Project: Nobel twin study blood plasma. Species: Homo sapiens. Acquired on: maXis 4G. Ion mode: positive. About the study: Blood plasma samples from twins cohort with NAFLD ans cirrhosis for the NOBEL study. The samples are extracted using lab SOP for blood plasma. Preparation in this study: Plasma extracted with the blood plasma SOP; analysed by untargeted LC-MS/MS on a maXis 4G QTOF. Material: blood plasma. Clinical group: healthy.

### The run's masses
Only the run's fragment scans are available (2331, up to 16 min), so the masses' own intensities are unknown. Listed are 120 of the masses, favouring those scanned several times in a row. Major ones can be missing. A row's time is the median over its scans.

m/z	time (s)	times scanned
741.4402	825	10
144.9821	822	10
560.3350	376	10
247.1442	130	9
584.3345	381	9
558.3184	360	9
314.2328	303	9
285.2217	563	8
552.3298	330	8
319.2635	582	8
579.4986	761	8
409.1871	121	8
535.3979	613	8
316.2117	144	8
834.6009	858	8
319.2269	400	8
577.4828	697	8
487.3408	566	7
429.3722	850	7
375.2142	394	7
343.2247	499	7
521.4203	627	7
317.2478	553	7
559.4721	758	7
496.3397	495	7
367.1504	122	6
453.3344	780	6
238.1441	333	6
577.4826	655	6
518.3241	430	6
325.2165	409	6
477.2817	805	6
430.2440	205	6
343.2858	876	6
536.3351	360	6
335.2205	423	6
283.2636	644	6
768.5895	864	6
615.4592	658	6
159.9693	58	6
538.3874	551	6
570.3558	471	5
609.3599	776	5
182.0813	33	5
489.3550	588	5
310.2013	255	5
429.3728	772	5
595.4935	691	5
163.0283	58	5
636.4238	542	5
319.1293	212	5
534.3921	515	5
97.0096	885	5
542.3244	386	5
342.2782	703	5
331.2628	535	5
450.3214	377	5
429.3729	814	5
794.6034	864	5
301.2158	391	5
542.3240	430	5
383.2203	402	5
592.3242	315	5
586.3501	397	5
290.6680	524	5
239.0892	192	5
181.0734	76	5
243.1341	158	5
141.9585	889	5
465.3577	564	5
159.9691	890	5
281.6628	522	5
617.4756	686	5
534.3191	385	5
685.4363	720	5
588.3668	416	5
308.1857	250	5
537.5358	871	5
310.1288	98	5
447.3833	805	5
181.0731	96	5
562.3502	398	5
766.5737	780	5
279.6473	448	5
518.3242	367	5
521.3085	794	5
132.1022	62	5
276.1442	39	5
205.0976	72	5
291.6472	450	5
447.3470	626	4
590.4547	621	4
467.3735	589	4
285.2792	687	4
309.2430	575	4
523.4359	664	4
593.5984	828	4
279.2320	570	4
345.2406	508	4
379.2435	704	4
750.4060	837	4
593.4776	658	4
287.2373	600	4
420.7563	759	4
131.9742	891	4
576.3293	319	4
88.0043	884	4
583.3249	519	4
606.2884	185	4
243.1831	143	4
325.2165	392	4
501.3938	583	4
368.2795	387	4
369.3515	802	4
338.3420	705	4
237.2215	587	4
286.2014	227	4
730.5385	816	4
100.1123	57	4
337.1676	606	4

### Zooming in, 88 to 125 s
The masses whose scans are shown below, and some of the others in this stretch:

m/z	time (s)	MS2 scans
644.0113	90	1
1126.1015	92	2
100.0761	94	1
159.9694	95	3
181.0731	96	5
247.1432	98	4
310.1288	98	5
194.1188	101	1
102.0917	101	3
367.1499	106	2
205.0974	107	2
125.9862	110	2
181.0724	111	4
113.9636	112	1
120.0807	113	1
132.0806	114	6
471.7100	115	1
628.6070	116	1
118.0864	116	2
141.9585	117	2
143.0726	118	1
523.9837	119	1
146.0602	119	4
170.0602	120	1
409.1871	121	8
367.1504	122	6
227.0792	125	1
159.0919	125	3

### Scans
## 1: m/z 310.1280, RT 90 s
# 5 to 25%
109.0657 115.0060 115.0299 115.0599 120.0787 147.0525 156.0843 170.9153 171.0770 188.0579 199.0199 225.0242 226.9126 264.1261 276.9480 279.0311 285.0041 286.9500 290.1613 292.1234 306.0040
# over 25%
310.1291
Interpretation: Ion formula C15H20NO6+; adduct and structure open. A better scan would help confirm this. Much of the strong signal is not assigned to this ion.

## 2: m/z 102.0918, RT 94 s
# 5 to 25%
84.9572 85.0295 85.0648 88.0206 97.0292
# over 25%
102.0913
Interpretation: Best ion formula, uncertain: C5H12NO+. A better scan would help confirm this.

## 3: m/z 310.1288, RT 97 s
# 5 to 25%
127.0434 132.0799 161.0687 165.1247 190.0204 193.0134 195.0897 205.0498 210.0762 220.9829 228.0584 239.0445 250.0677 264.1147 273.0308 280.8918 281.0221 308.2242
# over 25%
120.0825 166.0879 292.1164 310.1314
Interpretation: No annotation.

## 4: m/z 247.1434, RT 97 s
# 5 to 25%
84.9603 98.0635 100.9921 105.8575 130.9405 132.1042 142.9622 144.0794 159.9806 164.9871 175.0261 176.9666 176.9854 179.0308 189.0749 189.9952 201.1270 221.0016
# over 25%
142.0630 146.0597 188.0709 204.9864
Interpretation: Ion formula C14H19N2O2+; adduct and structure open. A better scan would help confirm this. Much of the strong signal is not assigned to this ion.

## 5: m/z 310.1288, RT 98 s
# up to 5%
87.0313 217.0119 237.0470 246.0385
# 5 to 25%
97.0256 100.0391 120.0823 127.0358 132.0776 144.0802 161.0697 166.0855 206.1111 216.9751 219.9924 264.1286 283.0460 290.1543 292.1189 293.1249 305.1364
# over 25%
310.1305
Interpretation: Losses from the precursor: H2O to 292.1189. Small ions: 144.0802 C10H10N+, 100.0391 C4H6NO2+.

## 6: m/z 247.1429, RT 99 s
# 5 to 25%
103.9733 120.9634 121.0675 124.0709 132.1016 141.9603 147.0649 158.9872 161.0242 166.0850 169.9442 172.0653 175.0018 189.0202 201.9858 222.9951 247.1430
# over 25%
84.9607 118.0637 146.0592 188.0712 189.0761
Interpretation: Small ions: 132.1016 C6H14NO2+.

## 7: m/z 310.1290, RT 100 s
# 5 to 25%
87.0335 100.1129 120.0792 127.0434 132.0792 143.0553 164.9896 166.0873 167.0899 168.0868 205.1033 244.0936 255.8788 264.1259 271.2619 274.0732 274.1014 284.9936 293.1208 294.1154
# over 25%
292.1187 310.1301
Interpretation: Best ion formula, uncertain: C15H20NO6+. A better scan would help confirm this.

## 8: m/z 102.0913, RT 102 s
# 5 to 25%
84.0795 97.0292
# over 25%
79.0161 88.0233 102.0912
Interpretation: Best ion formula, uncertain: C5H12NO+. A better scan would help confirm this.

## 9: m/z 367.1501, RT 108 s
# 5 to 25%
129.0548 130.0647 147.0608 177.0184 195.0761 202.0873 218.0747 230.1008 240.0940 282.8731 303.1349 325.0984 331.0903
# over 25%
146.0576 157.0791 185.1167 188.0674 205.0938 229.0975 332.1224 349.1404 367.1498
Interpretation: Best ion formula, uncertain: C17H23N2O7+. Confidence 0.77.
Fragment ions:
m/z 367.1498 C17H23N2O7+ (precursor)
m/z 349.1404 C17H21N2O6+ loss of H2O
m/z 229.0975 C13H13N2O2+
m/z 195.0761 C9H11N2O3+
m/z 185.1167 C10H17O3+
m/z 177.0184 C9H5O4+
m/z 130.0647 C9H8N+
m/z 129.0548 C6H9O3+

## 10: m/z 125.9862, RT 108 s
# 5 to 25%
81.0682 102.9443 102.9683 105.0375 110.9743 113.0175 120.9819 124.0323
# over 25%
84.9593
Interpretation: Reads as calcium adduct ion (CaC3H4NO2+). A better scan would help confirm this. Confidence 0.88.

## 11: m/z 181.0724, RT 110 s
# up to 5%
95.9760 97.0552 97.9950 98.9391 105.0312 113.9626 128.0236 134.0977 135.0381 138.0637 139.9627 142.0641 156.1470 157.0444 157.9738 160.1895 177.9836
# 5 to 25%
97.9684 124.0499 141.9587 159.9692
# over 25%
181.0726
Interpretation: Likely inorganic or metal-containing ion. Confidence 0.80.

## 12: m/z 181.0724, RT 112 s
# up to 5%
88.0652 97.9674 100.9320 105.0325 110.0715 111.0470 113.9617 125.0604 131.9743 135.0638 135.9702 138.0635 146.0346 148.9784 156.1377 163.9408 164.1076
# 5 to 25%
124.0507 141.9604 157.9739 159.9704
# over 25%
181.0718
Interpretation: Ion formula C7H9N4O2+; adduct and structure open. A better scan would help confirm this.

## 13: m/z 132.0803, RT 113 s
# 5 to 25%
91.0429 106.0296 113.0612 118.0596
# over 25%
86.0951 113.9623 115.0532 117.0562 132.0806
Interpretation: Best ion formula, uncertain: C9H10N+.

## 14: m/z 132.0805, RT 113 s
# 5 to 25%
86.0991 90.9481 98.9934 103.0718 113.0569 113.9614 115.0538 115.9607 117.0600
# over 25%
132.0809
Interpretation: Ion formula C9H10N+; adduct and structure open. A better scan would help confirm this.

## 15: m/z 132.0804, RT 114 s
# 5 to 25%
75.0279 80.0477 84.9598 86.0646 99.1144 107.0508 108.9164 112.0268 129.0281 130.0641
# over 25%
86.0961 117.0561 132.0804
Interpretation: Ion formula C9H10N+; adduct and structure open. A better scan would help confirm this.

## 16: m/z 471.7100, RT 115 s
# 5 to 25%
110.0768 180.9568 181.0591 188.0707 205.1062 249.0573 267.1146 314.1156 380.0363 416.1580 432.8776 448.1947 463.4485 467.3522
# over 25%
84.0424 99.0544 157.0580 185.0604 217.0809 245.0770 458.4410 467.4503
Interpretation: Unknown.

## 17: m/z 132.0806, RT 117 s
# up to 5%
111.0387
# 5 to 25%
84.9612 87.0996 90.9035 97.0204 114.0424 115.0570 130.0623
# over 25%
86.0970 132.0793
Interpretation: Ion formula C9H10N+; adduct and structure open. A better scan would help confirm this.

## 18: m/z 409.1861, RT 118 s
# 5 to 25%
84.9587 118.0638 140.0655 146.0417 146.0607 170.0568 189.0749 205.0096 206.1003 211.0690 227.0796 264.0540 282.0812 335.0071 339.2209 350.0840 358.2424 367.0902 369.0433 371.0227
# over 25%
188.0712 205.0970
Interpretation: Ion formula C22H25N4O4+; adduct and structure open. A better scan would help confirm this. Confidence 0.96.
Fragment ions:
m/z 205.0970 C11H13N2O2+
m/z 188.0712 C11H10NO2+
m/z 170.0568 C6H8N3O3+
m/z 146.0607 C9H8NO+

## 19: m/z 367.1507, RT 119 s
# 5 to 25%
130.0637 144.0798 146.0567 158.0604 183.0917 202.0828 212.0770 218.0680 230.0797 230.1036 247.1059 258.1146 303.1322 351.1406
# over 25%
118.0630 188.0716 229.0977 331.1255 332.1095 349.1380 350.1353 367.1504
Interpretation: Likely formula C17H22N2O7 ([M+H]+, ion C17H23N2O7+).

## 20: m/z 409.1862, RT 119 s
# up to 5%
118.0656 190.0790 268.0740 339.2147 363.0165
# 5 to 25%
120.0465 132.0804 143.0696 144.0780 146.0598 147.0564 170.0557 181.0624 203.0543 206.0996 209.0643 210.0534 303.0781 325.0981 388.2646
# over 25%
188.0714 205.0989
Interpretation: Ion formula C22H25N4O4+; adduct and structure open. A better scan would help confirm this. Confidence 0.95.
Fragment ions:
m/z 188.0714 C11H10NO2+
m/z 170.0557 C6H8N3O3+
m/z 146.0598 C9H8NO+
m/z 143.0696 C7H11O3+
m/z 132.0804 C9H10N+
m/z 118.0656 C8H8N+

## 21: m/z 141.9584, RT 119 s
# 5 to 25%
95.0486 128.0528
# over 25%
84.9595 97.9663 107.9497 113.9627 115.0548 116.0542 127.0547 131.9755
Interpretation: Losses from the precursor: CO to 113.9627.

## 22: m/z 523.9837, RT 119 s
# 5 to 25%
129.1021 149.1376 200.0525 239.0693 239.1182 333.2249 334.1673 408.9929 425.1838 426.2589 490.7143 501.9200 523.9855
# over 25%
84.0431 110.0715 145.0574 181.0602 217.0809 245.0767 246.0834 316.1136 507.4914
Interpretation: Small ions: 129.1021 C6H13N2O+, 110.0715 C5H8N3+. Possible markers: 110.0715 (histidine immonium).

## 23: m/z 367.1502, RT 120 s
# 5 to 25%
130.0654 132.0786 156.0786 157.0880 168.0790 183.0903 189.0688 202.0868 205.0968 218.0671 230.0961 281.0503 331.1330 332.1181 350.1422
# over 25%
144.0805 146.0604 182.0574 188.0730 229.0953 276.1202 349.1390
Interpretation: [M+H]+ of C17H22N2O7; a weak lead is 1-beta-D-Glucopyranosyl-L-tryptophan, NC(Cc1cn(C2OC(CO)C(O)C(O)C2O)c2ccccc12)C(=O)O or something close to it. Confidence 0.70.
Possible structures for C17H22N2O7 [M+H]+ (probability):
1-beta-D-Glucopyranosyl-L-tryptophan, NC(Cc1cn(C2OC(CO)C(O)C(O)C2O)c2ccccc12)C(=O)O (0.18)
Tryptophan 2-C-mannoside, NC(Cc1c(C2OC(CO)C(O)C(O)C2O)[nH]c2ccccc12)C(=O)O (0.11)
something else (0.71)
Fragment ions:
m/z 349.1390 C17H21N2O6+ loss of H2O
m/z 229.0953 C10H15NO5+•
m/z 205.0968 C11H13N2O2+
m/z 202.0868 C12H12NO2+
m/z 189.0688 C15H9+
m/z 182.0574 C9H10O4+•
m/z 168.0790 C9H12O3+•
m/z 157.0880 C11H11N+•
m/z 146.0604 C9H8NO+
m/z 144.0805 C10H10N+
m/z 130.0654 C9H8N+

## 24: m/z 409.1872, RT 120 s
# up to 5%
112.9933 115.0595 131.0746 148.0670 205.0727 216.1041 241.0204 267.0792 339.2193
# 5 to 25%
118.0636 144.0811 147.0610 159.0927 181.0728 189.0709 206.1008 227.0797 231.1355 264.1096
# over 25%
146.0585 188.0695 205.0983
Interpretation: Ion formula C22H25N4O4+; adduct and structure open. A better scan would help confirm this. Confidence 0.92.
Fragment ions:
m/z 205.0727 C9H9N4O2+
m/z 188.0695 C9H8N4O+•
m/z 181.0728 C7H9N4O2+
m/z 146.0585 C7H6N4+•
m/z 144.0811 C10H10N+

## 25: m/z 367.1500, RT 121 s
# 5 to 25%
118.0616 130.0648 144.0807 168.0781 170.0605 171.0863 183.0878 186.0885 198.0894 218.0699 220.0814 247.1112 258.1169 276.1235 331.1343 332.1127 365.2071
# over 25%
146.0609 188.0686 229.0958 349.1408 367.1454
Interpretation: Likely formula C17H22N2O7 ([M+H]+, ion C17H23N2O7+).

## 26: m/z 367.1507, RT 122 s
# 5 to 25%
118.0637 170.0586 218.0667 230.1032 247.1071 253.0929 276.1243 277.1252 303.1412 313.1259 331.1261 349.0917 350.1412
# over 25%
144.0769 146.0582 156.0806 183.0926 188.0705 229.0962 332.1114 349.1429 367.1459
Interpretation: Ion formula C17H23N2O7+; adduct and structure open.

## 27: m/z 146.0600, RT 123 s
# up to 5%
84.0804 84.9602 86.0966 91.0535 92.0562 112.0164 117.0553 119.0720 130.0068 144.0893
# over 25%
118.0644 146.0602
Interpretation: Ion formula C9H8NO+; adduct and structure open. A better scan would help confirm this. Confidence 0.98.
Fragment ions:
m/z 146.0602 C9H8NO+ (precursor)
m/z 118.0644 C8H8N+ loss of CO
m/z 91.0535 C7H7+ loss of C2HNO

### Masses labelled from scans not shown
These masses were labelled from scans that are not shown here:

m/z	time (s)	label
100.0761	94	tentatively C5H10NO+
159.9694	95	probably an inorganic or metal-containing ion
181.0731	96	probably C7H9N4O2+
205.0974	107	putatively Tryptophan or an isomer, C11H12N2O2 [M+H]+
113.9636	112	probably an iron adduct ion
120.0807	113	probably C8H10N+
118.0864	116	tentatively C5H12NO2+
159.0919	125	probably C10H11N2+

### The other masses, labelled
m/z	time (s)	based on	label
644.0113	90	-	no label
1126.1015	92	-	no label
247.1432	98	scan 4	probably C14H19N2O2+ (the spectrum may be mixed)
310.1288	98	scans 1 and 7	probably C15H20NO6+ (the spectrum may be mixed)
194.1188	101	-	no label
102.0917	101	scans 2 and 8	tentatively C5H12NO+
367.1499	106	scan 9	tentatively C17H23N2O7+
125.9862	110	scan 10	probably a calcium adduct ion
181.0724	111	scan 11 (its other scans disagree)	probably an inorganic or metal-containing ion
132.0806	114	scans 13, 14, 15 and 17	tentatively C9H10N+
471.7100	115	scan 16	no label
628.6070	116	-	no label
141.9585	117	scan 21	no label
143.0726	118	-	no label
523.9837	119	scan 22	no label
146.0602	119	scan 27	probably C9H8NO+
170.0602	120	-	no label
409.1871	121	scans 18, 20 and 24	probably C22H25N4O4+
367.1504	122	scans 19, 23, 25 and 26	tentatively 1-beta-D-Glucopyranosyl-L-tryptophan or an isomer, C17H22N2O7 [M+H]+
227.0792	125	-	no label